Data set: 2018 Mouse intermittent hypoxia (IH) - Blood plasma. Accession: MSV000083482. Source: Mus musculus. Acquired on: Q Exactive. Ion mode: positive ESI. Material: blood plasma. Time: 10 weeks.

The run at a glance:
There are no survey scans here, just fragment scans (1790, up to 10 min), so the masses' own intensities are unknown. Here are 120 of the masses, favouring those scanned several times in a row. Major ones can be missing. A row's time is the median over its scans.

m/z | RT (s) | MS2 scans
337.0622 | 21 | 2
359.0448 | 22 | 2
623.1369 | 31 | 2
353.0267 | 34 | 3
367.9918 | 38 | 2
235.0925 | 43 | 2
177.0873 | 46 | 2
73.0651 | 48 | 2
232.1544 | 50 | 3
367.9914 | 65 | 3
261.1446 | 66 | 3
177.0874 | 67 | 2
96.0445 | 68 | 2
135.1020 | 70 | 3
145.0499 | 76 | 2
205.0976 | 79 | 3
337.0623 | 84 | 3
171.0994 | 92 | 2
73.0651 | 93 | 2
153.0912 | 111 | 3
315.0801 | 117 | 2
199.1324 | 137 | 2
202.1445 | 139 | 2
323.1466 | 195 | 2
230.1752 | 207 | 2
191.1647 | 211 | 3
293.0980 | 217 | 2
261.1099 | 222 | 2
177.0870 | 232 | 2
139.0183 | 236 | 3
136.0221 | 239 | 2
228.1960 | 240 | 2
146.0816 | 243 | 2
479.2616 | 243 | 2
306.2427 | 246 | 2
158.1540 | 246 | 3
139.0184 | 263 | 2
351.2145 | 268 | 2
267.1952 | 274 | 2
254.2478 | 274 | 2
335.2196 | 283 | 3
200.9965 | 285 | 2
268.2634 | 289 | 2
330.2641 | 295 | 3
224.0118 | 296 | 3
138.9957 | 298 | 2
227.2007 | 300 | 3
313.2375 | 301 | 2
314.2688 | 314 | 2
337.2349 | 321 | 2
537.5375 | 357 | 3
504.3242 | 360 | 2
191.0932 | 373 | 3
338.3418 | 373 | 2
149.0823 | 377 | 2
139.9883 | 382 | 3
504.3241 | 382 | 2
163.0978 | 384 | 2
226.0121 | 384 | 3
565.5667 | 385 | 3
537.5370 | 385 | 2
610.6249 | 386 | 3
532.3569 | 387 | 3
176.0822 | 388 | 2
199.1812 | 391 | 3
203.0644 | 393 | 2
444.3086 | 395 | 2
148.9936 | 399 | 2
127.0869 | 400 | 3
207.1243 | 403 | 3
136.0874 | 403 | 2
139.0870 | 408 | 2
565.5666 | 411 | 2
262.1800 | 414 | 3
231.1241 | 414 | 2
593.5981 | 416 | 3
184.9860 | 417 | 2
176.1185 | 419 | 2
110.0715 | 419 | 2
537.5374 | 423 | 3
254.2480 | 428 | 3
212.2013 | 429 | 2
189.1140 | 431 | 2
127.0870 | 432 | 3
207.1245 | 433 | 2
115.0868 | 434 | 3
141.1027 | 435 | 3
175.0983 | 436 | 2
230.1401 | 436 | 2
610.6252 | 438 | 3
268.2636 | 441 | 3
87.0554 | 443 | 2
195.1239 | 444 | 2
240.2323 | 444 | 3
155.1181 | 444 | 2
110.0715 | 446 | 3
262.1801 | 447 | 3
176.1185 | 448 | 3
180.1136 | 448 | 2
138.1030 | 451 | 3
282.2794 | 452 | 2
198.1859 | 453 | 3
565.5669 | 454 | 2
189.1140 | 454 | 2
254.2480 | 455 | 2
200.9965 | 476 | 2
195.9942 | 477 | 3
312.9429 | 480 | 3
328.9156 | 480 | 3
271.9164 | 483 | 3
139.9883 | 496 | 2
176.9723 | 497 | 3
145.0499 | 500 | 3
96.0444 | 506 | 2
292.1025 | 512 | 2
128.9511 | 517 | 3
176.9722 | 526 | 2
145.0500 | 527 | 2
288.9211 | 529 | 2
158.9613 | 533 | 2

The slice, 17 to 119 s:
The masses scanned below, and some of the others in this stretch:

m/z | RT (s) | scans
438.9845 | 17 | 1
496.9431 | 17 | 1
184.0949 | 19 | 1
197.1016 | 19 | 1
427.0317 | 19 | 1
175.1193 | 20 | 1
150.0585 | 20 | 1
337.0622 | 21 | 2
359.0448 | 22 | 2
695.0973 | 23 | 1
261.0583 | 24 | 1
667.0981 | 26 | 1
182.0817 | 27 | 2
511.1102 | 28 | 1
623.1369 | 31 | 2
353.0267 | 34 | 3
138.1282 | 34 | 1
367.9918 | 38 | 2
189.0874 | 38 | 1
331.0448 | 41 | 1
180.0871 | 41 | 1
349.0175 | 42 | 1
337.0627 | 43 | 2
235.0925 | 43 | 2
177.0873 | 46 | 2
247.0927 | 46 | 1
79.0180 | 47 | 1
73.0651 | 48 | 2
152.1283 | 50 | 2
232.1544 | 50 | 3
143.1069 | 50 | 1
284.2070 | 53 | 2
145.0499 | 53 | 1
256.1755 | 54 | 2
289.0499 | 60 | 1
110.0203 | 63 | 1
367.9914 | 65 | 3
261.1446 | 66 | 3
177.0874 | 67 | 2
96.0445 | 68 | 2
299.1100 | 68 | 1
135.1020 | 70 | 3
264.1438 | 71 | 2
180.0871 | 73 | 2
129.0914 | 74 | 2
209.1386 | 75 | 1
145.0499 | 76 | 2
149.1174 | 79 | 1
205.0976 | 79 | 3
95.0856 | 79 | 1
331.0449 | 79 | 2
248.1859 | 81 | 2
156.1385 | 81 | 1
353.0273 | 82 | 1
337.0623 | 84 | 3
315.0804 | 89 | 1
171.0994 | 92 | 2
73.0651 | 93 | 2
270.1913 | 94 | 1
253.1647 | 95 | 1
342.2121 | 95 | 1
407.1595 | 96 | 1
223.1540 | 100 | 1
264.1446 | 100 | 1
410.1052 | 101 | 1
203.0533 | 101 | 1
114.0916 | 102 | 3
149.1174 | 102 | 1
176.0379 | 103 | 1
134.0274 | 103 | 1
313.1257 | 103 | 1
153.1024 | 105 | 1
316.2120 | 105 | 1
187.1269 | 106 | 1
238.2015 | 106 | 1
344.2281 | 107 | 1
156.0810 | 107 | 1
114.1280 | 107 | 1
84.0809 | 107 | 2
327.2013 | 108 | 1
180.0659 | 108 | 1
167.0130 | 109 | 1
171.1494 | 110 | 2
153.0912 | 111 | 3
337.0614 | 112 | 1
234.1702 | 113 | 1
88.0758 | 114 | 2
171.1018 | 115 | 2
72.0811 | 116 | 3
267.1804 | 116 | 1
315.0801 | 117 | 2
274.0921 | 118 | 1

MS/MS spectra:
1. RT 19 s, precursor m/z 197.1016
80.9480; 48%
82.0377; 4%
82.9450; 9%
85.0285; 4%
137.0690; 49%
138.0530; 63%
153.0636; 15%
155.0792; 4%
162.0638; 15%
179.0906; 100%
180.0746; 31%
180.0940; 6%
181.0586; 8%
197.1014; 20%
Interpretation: Ion C6H14N4NaO2+, likely [M+Na]+ of C6H14N4O2; structure open. Likely class: Carboxylic acids and derivatives.
Annotated peaks:
- 85.0285: C4H5O2+
- 137.0690: C5H10N2NaO+ loss of CH4N2O
- 138.0530: C5H9NNaO2+ loss of CH5N3
- 153.0636: C5H10N2NaO2+ loss of CH4N2
- 155.0792: C5H12N2NaO2+ loss of CH2N2
- 179.0906: C6H12N4NaO+ loss of H2O
- 180.0746: C6H11N3NaO2+ loss of NH3
- 197.1014: C6H14N4NaO2+ precursor
Possible structures for C6H14N4O2 [M+Na]+ (probability):
- Arginine, NC(N)=NCCCC(N)C(=O)O, p=28%
- other, p=72%

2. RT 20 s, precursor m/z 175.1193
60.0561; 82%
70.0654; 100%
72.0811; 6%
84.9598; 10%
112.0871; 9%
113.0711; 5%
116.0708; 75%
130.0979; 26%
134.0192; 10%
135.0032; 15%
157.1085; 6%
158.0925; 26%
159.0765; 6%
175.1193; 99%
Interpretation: Appears at about the same time as scan 1, and together they fit one molecule, C6H14N4O2, as [M+Na]+ there and [M+H]+ here. Level 2: Arginine | C6H14N4O2 | [M+H]+ | N=C(N)NCCCC(N)C(=O)O. Compound class: Organic acids and derivatives > Carboxylic acids and derivatives.
Annotated peaks:
- 70.0654: C4H8N+
- 72.0811: C4H10N+
- 112.0871: C5H10N3+ loss of CH5NO2
- 113.0711: C5H9N2O+ loss of CH6N2O
- 116.0708: C5H10NO2+ (*CCCC(N)C(=O)O)
- 130.0979: C5H12N3O+ loss of CH3NO
- 157.1085: C6H13N4O+ loss of H2O
- 158.0925: C6H12N3O2+ loss of NH3
- 175.1193: C6H15N4O2+ precursor

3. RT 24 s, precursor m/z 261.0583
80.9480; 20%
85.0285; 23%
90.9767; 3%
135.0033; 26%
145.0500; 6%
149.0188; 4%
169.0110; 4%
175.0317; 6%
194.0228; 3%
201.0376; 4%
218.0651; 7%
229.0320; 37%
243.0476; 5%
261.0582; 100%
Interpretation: Ion C8H14NaO8+, likely [M+Na]+ of C8H14O8; structure open.
Annotated peaks:
- 85.0285: C4H5O2+
- 145.0500: C6H9O4+
- 169.0110: C5H6NaO5+ loss of C3H8O3
- 201.0376: C6H10NaO6+ loss of C2H4O2
- 229.0320: C7H10NaO7+ loss of CH4O
- 243.0476: C8H12NaO7+ loss of H2O
- 261.0582: C8H14NaO8+ precursor

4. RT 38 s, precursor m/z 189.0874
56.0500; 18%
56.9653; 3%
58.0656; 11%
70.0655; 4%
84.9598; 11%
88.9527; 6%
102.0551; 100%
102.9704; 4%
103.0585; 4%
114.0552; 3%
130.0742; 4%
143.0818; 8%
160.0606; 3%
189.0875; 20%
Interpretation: The ion is C7H13N2O4+. Likely class: Carboxylic acids and derivatives. May be an in-source fragment.
Annotated peaks:
- 56.0500: C3H6N+
- 58.0656: C3H8N+
- 102.0551: C4H8NO2+ loss of C3H5NO2
- 143.0818: C6H11N2O2+ loss of CH2O2
- 189.0875: C7H13N2O4+ precursor

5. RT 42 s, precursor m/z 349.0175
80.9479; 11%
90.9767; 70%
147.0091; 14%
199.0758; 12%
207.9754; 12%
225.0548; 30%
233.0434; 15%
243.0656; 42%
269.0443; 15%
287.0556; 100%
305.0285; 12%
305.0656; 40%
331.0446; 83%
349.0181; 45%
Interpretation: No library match. No confident formula. Precursor loses CO2 to 305.0285.

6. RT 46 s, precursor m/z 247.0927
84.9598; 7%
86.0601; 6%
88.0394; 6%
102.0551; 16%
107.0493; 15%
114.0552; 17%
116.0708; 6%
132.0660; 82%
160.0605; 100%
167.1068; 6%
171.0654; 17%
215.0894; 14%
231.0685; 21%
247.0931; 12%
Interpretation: The ion is C9H15N2O6+. Likely class: Carboxylic acids and derivatives.
Annotated peaks:
- 86.0601: C4H8NO+
- 88.0394: C3H6NO2+
- 102.0551: C4H8NO2+
- 107.0493: C7H7O+
- 114.0552: C5H8NO2+
- 116.0708: C5H10NO2+
- 132.0660: C5H10NO3+
- 160.0605: C6H10NO4+ loss of C3H5NO2
- 171.0654: C8H11O4+ loss of CH4N2O2
- 247.0931: C9H15N2O6+ precursor
Possible structures (probability):
- O=C(O)CN(CO)CCN(CC(=O)O)CC(=O)O as [M+H-H2O]+, p=17%
- C=[N+](CCN(CC(=O)O)CC(=O)O)CC(=O)O as [M]+, p=6%
- other, p=77%

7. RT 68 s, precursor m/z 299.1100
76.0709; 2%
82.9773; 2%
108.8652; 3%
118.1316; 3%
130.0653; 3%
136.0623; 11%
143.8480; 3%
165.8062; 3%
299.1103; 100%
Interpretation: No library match. No confident formula. Small ions: 136.0623 C5H6N5+, 130.0653 C9H8N+.

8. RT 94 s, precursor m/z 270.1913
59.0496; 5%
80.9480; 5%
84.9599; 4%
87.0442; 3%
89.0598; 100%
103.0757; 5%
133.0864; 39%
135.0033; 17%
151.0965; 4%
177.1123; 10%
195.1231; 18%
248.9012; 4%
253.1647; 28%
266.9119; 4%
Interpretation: Ion C11H28NO6+, likely [M+NH4]+ of C11H24O6; structure open. Likely class: Organooxygen compounds.
Annotated peaks:
- 59.0496: C3H7O+
- 89.0598: C4H9O2+
- 103.0757: C5H11O2+
- 133.0864: C6H13O3+
- 177.1123: C8H17O4+
- 195.1231: C8H19O5+ loss of C3H9NO
- 253.1647: C11H25O6+ loss of NH3
Possible structures for C11H24O6 [M+NH4]+ (probability):
- CC(CO)OCCOCCOCCOCCO (in silico), p=10%
- CC(O)COCCOCCOCCOCCO, p=10%
- 2,5,8,11,14-Pentaoxahexadecan-16-ol, COCCOCCOCCOCCOCCO, p=7%
- other, p=73%

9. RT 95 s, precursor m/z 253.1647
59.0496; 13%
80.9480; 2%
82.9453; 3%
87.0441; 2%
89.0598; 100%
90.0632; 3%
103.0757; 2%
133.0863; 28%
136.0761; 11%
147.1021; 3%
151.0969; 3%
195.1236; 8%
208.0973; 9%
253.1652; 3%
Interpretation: Elutes with scan 8, and the two masses fit one molecule, C11H24O6, as [M+NH4]+ there and [M+H]+ here. The ion is then C11H25O6+.
Annotated peaks:
- 59.0496: C3H7O+
- 87.0441: C4H7O2+
- 89.0598: C4H9O2+
- 103.0757: C5H11O2+
- 133.0863: C6H13O3+
- 147.1021: C7H15O3+
- 151.0969: C6H15O4+
- 195.1236: C8H19O5+ loss of C3H6O
- 253.1652: C11H25O6+ precursor

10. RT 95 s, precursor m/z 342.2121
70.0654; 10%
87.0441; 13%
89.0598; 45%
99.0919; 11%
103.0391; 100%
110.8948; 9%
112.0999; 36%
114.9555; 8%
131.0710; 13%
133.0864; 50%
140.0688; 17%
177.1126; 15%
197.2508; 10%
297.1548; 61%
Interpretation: Ion C14H32NO8+, likely [M+NH4]+ of C14H28O8; structure open.
Annotated peaks:
- 87.0441: C4H7O2+
- 89.0598: C4H9O2+
- 103.0391: C4H7O3+
- 131.0710: C6H11O3+
- 133.0864: C6H13O3+
- 177.1126: C8H17O4+
- 297.1548: C12H25O8+ loss of C2H7N
Possible structures for C14H28O8 [M+NH4]+ (probability):
- CCOC(=O)COCCOCCOCCOCCOCCO, p=18%
- other, p=82%

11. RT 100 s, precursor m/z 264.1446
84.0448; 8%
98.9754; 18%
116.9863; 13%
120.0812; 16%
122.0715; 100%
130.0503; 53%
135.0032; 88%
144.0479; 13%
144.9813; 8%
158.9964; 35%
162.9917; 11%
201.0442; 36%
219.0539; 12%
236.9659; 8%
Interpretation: Tentative composition C11H22NO6+. This spectrum alone may not be enough to confirm it. Much of the strong signal is not assigned to this ion.

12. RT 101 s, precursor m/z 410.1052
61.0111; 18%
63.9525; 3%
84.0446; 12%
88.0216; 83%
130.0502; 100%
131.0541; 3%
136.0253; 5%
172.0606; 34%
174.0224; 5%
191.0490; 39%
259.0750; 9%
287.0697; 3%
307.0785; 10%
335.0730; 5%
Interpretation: Ion C14H24N3O7S2+, likely [M+H]+ of C14H23N3O7S2; structure open. Likely class: Carboxylic acids and derivatives.
Annotated peaks:
- 61.0111: C2H5S+
- 84.0446: C4H6NO+
- 88.0216: C3H6NS+
- 130.0502: C5H8NO3+
- 136.0253: C4H10NS2+
- 172.0606: C7H10NO4+
- 174.0224: C6H8NO3S+
- 259.0750: C10H15N2O4S+
- 307.0785: C11H19N2O4S2+
- 335.0730: C12H19N2O5S2+ loss of C2H5NO2
Possible structures for C14H23N3O7S2 [M+H]+ (probability):
- CSCSCC(NC(=O)CCC(NC(C)=O)C(=O)O)C(=O)NCC(=O)O (in silico), p=21%
- CSCSCC(NC(=O)C(CCC(=O)O)NC(C)=O)C(=O)NCC(=O)O, p=8%
- other, p=71%

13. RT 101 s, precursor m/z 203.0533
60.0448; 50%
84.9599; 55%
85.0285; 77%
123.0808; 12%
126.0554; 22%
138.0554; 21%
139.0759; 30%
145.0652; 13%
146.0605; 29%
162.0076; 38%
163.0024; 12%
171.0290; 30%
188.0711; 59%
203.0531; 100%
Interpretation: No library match. No confident formula. Small ions: 171.0290 C7H7O5+, 138.0554 C7H8NO2+, 126.0554 C6H8NO2+, 85.0285 C4H5O2+, 60.0448 C2H6NO+.

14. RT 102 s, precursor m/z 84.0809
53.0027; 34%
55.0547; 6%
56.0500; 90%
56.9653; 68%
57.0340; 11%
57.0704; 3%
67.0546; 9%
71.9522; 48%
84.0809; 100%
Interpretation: The ion is C5H10N+.

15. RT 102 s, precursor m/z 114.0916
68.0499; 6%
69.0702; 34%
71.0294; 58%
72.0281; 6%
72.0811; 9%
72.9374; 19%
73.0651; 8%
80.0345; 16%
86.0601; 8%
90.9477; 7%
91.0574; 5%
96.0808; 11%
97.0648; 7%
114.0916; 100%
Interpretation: Ion C6H12NO+, likely [M+H]+ of C6H11NO; structure open.

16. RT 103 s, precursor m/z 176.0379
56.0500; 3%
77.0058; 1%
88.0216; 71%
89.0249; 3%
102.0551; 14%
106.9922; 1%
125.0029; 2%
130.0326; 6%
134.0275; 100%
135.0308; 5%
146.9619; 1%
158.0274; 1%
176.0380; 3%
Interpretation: Tentative composition C6H10NO3S+. Likely class: Carboxylic acids and derivatives.
Annotated peaks:
- 88.0216: C3H6NS+ loss of C3H4O3
- 102.0551: C4H8NO2+ loss of C2H2OS
- 130.0326: C5H8NOS+ loss of CH2O2
- 134.0275: C4H8NO2S+ loss of C2H2O
- 176.0380: C6H10NO3S+ precursor

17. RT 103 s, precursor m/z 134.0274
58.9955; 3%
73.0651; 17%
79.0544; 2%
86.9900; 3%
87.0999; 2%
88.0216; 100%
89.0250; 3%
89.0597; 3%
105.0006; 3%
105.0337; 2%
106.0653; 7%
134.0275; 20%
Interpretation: The ion is C4H8NO2S+. Likely class: Carboxylic acids and derivatives. May be an in-source fragment.
Annotated peaks:
- 88.0216: C3H6NS+ loss of CH2O2
- 134.0275: C4H8NO2S+ precursor

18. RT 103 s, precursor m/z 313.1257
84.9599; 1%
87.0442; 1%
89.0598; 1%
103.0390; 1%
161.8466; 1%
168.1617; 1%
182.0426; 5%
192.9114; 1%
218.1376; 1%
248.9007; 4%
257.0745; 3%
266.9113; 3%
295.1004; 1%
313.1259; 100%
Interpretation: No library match. No confident formula. Small ions: 103.0390 C4H7O3+, 89.0598 C4H9O2+, 87.0442 C4H7O2+.

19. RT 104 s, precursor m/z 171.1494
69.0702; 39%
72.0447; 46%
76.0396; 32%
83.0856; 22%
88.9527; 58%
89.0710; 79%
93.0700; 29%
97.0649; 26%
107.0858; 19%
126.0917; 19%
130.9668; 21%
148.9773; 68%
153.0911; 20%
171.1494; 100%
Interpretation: The ion is C9H19N2O+.

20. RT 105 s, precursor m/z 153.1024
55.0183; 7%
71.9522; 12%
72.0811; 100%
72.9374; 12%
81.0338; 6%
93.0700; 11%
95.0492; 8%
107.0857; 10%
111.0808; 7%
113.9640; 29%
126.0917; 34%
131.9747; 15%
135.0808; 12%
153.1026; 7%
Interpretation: Tentatively Levetiracetam, CCC(C(N)=O)N1CCCC1=O (C8H14N2O2, [M+H-H2O]+).
Annotated peaks:
- 55.0183: C3H3O+ loss of C5H10N2
- 72.0811: C4H10N+ loss of C4H3NO
- 81.0338: C5H5O+ loss of C3H8N2
- 93.0700: C7H9+ loss of CH4N2O
- 95.0492: C6H7O+ loss of C2H6N2
- 111.0808: C7H11O+ loss of CH2N2
- 126.0917: C7H12NO+ loss of HCN
- 153.1026: C8H13N2O+ precursor
Possible structures for C8H14N2O2 [M+H-H2O]+ (probability):
- Levetiracetam, CCC(C(N)=O)N1CCCC1=O, p=52%
- other, p=48%

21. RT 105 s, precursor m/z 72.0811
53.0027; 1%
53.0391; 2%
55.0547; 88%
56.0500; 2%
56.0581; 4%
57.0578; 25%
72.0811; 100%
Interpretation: Tentative composition C4H10N+.
Annotated peaks:
- 55.0547: C4H7+ loss of NH3
- 72.0811: C4H10N+ precursor

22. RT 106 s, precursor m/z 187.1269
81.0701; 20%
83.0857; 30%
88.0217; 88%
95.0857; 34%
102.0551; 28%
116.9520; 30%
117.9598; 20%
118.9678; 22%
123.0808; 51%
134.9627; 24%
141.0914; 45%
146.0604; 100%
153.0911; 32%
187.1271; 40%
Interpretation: Tentative composition C9H19N2S+. This spectrum alone may not be enough to confirm it. Much of the strong signal is not assigned to this ion.

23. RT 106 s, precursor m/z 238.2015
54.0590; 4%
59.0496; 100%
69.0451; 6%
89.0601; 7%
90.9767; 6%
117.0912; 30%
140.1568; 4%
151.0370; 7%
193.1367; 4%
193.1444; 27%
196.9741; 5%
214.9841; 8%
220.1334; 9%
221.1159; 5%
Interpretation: Ion C11H28NO4+, likely [M+NH4]+ of C11H24O4; structure open. Likely class: Organooxygen compounds.
Annotated peaks:
- 59.0496: C3H7O+
- 89.0601: C4H9O2+
- 117.0912: C6H13O2+
- 193.1444: C9H21O4+ loss of C2H7N

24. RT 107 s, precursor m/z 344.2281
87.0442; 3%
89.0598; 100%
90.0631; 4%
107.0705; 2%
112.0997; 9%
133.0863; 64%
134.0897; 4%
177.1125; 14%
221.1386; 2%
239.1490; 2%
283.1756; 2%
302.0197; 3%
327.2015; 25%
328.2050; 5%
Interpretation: C14H30O8, seen as [M+NH4]+; assigned to heptaethylene glycol, OCCOCCOCCOCCOCCOCCOCCO. Likely class: Organooxygen compounds.
Annotated peaks:
- 89.0598: C4H9O2+ (*CCOCCO)
- 133.0863: C6H13O3+ (*CCOCCOCCO)
- 177.1125: C8H17O4+ (*CCOCCOCCOCCO)
- 327.2015: C14H31O8+ loss of NH3
Possible structures for C14H30O8 [M+NH4]+ (probability):
- heptaethylene glycol, OCCOCCOCCOCCOCCOCCOCCO, p=96%
- other, p=4%

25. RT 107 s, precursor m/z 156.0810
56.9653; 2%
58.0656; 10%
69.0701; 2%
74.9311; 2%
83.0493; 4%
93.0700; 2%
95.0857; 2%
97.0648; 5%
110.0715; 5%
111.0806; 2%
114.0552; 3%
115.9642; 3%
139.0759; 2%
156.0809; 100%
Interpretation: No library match. No confident formula.

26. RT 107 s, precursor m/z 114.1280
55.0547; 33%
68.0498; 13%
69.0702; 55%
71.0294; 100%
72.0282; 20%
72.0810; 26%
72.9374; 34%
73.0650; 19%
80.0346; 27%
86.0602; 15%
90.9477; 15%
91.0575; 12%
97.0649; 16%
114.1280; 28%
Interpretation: Ion C7H16N+, likely [M+H]+ of C7H15N; structure open.

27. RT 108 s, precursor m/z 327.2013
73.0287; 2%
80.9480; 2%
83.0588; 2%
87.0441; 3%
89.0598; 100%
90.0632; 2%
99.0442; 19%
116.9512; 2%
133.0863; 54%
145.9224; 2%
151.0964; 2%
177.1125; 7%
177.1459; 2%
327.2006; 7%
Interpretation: Elutes with scan 24, and the two masses fit one molecule, C14H30O8, as [M+NH4]+ there and [M+H]+ here. The ion is then C14H31O8+.
Annotated peaks:
- 89.0598: C4H9O2+
- 99.0442: C5H7O2+
- 133.0863: C6H13O3+
- 177.1125: C8H17O4+
- 327.2006: C14H31O8+ precursor

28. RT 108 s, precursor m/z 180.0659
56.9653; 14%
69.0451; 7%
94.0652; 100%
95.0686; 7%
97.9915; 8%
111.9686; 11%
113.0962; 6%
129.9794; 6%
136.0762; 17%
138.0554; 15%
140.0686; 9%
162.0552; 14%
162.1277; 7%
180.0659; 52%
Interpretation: Likely 4-Acetamidobenzoic acid, CC(=O)Nc1ccc(C(=O)O)cc1 (C9H9NO3, [M+H]+). This scan alone may not settle the call.
Annotated peaks:
- 94.0652: C6H8N+ loss of C3H2O3
- 136.0762: C8H10NO+ loss of CO2
- 138.0554: C7H8NO2+ loss of C2H2O
- 162.0552: C9H8NO2+ loss of H2O
- 180.0659: C9H10NO3+ precursor
Possible structures for C9H9NO3 [M+H]+ (probability):
- 4-Acetamidobenzoic acid, CC(=O)Nc1ccc(C(=O)O)cc1, p=79%
- other, p=21%

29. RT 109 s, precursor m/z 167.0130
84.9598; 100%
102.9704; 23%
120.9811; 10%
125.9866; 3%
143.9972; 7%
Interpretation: Likely inorganic or metal-containing ion.

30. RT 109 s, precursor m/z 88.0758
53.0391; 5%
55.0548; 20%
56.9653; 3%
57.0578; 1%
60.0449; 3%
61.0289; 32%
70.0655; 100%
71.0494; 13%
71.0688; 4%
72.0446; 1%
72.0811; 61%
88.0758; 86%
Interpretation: Ion C4H10NO+, likely [M+H]+ of C4H9NO; structure open.

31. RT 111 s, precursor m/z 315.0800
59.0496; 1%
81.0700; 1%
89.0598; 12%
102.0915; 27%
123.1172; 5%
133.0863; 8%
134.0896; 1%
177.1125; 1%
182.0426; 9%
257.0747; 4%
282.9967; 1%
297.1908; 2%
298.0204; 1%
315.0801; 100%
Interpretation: Likely EDTA, O=C(O)CN(CCN(CC(=O)O)CC(=O)O)CC(=O)O (C10H16N2O8, [M+Na]+). Likely class: Carboxylic acids and derivatives.
Annotated peaks:
- 59.0496: C3H7O+
- 81.0700: C6H9+
- 89.0598: C4H9O2+
- 102.0915: C5H12NO+
- 133.0863: C6H13O3+
- 182.0426: C6H9NNaO4+
- 257.0747: C8H14N2NaO6+ loss of C2H2O2
- 315.0801: C10H16N2NaO8+ precursor
Possible structures for C10H16N2O8 [M+Na]+ (probability):
- EDTA, O=C(O)CN(CCN(CC(=O)O)CC(=O)O)CC(=O)O, p=86%
- other, p=14%

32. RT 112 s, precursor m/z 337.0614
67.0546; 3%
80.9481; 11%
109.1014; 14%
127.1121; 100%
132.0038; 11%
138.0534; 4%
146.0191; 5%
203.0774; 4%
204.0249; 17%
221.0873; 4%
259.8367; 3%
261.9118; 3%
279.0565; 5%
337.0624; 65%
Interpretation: Comes out with scan 31, and together they fit one molecule, C10H16N2O8, as [M+Na]+ there and [M+2Na-H]+ here. Without that clue: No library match. No confident formula. Small ions: 127.1121 C8H15O+, 109.1014 C8H13+.

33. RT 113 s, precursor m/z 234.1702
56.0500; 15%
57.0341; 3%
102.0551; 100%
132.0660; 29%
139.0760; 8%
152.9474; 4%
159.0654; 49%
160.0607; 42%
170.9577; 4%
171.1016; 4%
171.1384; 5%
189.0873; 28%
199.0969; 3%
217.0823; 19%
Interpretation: The ion is C11H24NO4+.
Annotated peaks:
- 56.0500: C3H6N+
- 102.0551: C4H8NO2+
- 132.0660: C5H10NO3+
- 139.0760: C8H11O2+
- 171.1384: C10H19O2+ loss of CH5NO2

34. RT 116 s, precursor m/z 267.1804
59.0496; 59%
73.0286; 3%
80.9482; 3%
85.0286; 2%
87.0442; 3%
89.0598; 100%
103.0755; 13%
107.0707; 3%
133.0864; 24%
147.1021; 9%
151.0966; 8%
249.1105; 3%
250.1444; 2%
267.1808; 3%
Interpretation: Ion C12H27O6+, likely [M+H]+ of C12H26O6; structure open. Likely class: Organooxygen compounds.
Annotated peaks:
- 59.0496: C3H7O+
- 89.0598: C4H9O2+
- 103.0755: C5H11O2+
- 133.0864: C6H13O3+
- 147.1021: C7H15O3+
- 151.0966: C6H15O4+
- 267.1808: C12H27O6+ precursor
Possible structures for C12H26O6 [M+H]+ (probability):
- CC(O)COCCOCCOCCOCC(C)O, p=8%
- CC(CO)OCCOCCOCCOC(C)CO, p=5%
- OCCCOCCOCCOCCOCCCO, p=5%
- CC(CO)OCC(C)OCCOCCOCCO (in silico), p=4%
- CC(O)COC(C)COCCOCCOCCO (in silico), p=3%
- other, p=75%

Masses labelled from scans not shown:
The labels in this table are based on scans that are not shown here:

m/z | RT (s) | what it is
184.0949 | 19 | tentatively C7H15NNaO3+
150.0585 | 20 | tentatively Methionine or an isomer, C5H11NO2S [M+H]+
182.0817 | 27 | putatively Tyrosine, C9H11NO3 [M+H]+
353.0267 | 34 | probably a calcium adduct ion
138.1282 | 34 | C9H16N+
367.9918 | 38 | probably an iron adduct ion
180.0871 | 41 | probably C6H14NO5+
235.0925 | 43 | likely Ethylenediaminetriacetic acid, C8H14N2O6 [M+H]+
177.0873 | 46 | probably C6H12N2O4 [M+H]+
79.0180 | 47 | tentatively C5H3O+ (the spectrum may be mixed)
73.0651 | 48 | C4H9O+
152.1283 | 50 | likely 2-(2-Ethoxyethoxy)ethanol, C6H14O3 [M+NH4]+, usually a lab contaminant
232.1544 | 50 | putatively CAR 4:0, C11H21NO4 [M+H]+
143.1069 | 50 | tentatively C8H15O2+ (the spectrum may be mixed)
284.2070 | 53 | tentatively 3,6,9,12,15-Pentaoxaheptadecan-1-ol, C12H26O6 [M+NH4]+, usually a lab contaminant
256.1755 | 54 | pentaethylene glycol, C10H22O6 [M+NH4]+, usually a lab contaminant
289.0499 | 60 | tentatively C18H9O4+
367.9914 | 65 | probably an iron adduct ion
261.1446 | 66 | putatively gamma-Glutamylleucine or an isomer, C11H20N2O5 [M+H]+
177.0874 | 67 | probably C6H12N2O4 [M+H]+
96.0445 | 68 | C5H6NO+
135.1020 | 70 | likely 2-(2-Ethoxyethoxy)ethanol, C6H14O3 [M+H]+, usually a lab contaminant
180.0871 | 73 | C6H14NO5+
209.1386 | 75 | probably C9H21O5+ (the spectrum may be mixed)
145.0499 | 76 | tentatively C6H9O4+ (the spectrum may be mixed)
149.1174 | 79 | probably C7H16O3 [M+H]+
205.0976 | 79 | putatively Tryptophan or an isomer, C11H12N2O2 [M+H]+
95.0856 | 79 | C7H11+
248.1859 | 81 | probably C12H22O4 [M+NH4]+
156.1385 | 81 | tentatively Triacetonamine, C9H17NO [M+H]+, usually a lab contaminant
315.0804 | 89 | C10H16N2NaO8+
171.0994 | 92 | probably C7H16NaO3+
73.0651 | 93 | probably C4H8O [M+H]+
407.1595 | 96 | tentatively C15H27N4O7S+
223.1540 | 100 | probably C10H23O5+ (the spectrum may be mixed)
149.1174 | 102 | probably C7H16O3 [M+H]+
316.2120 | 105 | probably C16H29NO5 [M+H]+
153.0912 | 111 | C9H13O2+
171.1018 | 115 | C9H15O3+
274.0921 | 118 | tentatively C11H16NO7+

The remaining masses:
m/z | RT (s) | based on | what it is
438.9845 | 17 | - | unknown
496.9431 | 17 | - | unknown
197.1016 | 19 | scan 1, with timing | probably [M+Na]+ of the molecule that gives 175.1193 (putatively Arginine)
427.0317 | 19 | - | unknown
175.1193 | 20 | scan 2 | putatively Arginine, C6H14N4O2 [M+H]+
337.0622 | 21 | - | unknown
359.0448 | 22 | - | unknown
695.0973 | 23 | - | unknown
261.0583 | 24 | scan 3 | probably C8H14O8 [M+Na]+
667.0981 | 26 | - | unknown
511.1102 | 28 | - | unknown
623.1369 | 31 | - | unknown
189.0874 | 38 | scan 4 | C7H13N2O4+
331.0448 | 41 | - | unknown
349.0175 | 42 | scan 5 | unknown
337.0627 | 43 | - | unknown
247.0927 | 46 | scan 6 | C9H15N2O6+
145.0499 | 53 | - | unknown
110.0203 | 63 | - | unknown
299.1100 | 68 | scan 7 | unknown
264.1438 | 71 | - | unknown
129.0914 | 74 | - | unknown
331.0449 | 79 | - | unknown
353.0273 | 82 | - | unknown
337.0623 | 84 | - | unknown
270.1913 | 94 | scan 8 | probably C11H24O6 [M+NH4]+
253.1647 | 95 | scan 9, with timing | probably [M+H]+ of the molecule that gives 270.1913 (C11H24O6)
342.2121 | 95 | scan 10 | probably C14H28O8 [M+NH4]+
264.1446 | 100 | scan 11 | tentatively C11H22NO6+ (the spectrum may be mixed)
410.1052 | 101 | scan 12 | probably C14H23N3O7S2 [M+H]+
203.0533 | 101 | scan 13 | unknown
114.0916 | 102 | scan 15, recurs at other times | probably C6H11NO [M+H]+ (perhaps background, or a peak's tail)
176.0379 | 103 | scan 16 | tentatively C6H10NO3S+
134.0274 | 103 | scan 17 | C4H8NO2S+
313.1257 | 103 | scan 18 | unknown
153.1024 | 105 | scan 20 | tentatively Levetiracetam, C8H14N2O2 [M+H-H2O]+
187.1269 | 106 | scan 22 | tentatively C9H19N2S+ (the spectrum may be mixed)
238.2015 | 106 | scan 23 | probably C11H24O4 [M+NH4]+
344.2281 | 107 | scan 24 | heptaethylene glycol, C14H30O8 [M+NH4]+, usually a lab contaminant
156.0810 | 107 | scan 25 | unknown
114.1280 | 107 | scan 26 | probably C7H15N [M+H]+
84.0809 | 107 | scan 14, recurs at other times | probably C5H10N+ (perhaps background, or a peak's tail)
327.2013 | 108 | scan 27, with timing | probably [M+H]+ of the molecule that gives 344.2281 (heptaethylene glycol), usually a lab contaminant
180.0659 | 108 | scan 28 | likely 4-Acetamidobenzoic acid, C9H9NO3 [M+H]+
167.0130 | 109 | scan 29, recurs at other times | probably an inorganic or metal-containing ion (perhaps background, or a peak's tail)
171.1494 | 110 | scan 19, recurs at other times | probably C9H19N2O+ (perhaps background, or a peak's tail)
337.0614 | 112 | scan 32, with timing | probably [M+2Na-H]+ of the molecule that gives 315.0801 (likely EDTA), usually a lab contaminant
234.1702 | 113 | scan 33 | C11H24NO4+
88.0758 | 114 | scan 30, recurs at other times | probably C4H9NO [M+H]+ (perhaps background, or a peak's tail)
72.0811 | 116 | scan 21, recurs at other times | tentatively C4H10N+ (perhaps background, or a peak's tail)
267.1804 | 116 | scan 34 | probably C12H26O6 [M+H]+
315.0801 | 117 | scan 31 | likely EDTA, C10H16N2O8 [M+Na]+, usually a lab contaminant

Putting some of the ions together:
- At 20 s, 2 masses probably come from one molecule, putatively Arginine (C6H14N4O2): 175.1193 [M+H]+ and 197.1016 [M+Na]+.
- At 94 s, 2 masses probably come from one molecule, C11H24O6: 270.1913 [M+NH4]+ and 253.1647 [M+H]+.
- At 107 s, 2 masses probably come from one molecule, heptaethylene glycol (C14H30O8), usually a lab contaminant: 344.2281 [M+NH4]+ and 327.2013 [M+H]+.
- At 117 s, 2 masses probably come from one molecule, likely EDTA (C10H16N2O8), usually a lab contaminant: 315.0801 [M+Na]+ and 337.0614 [M+2Na-H]+.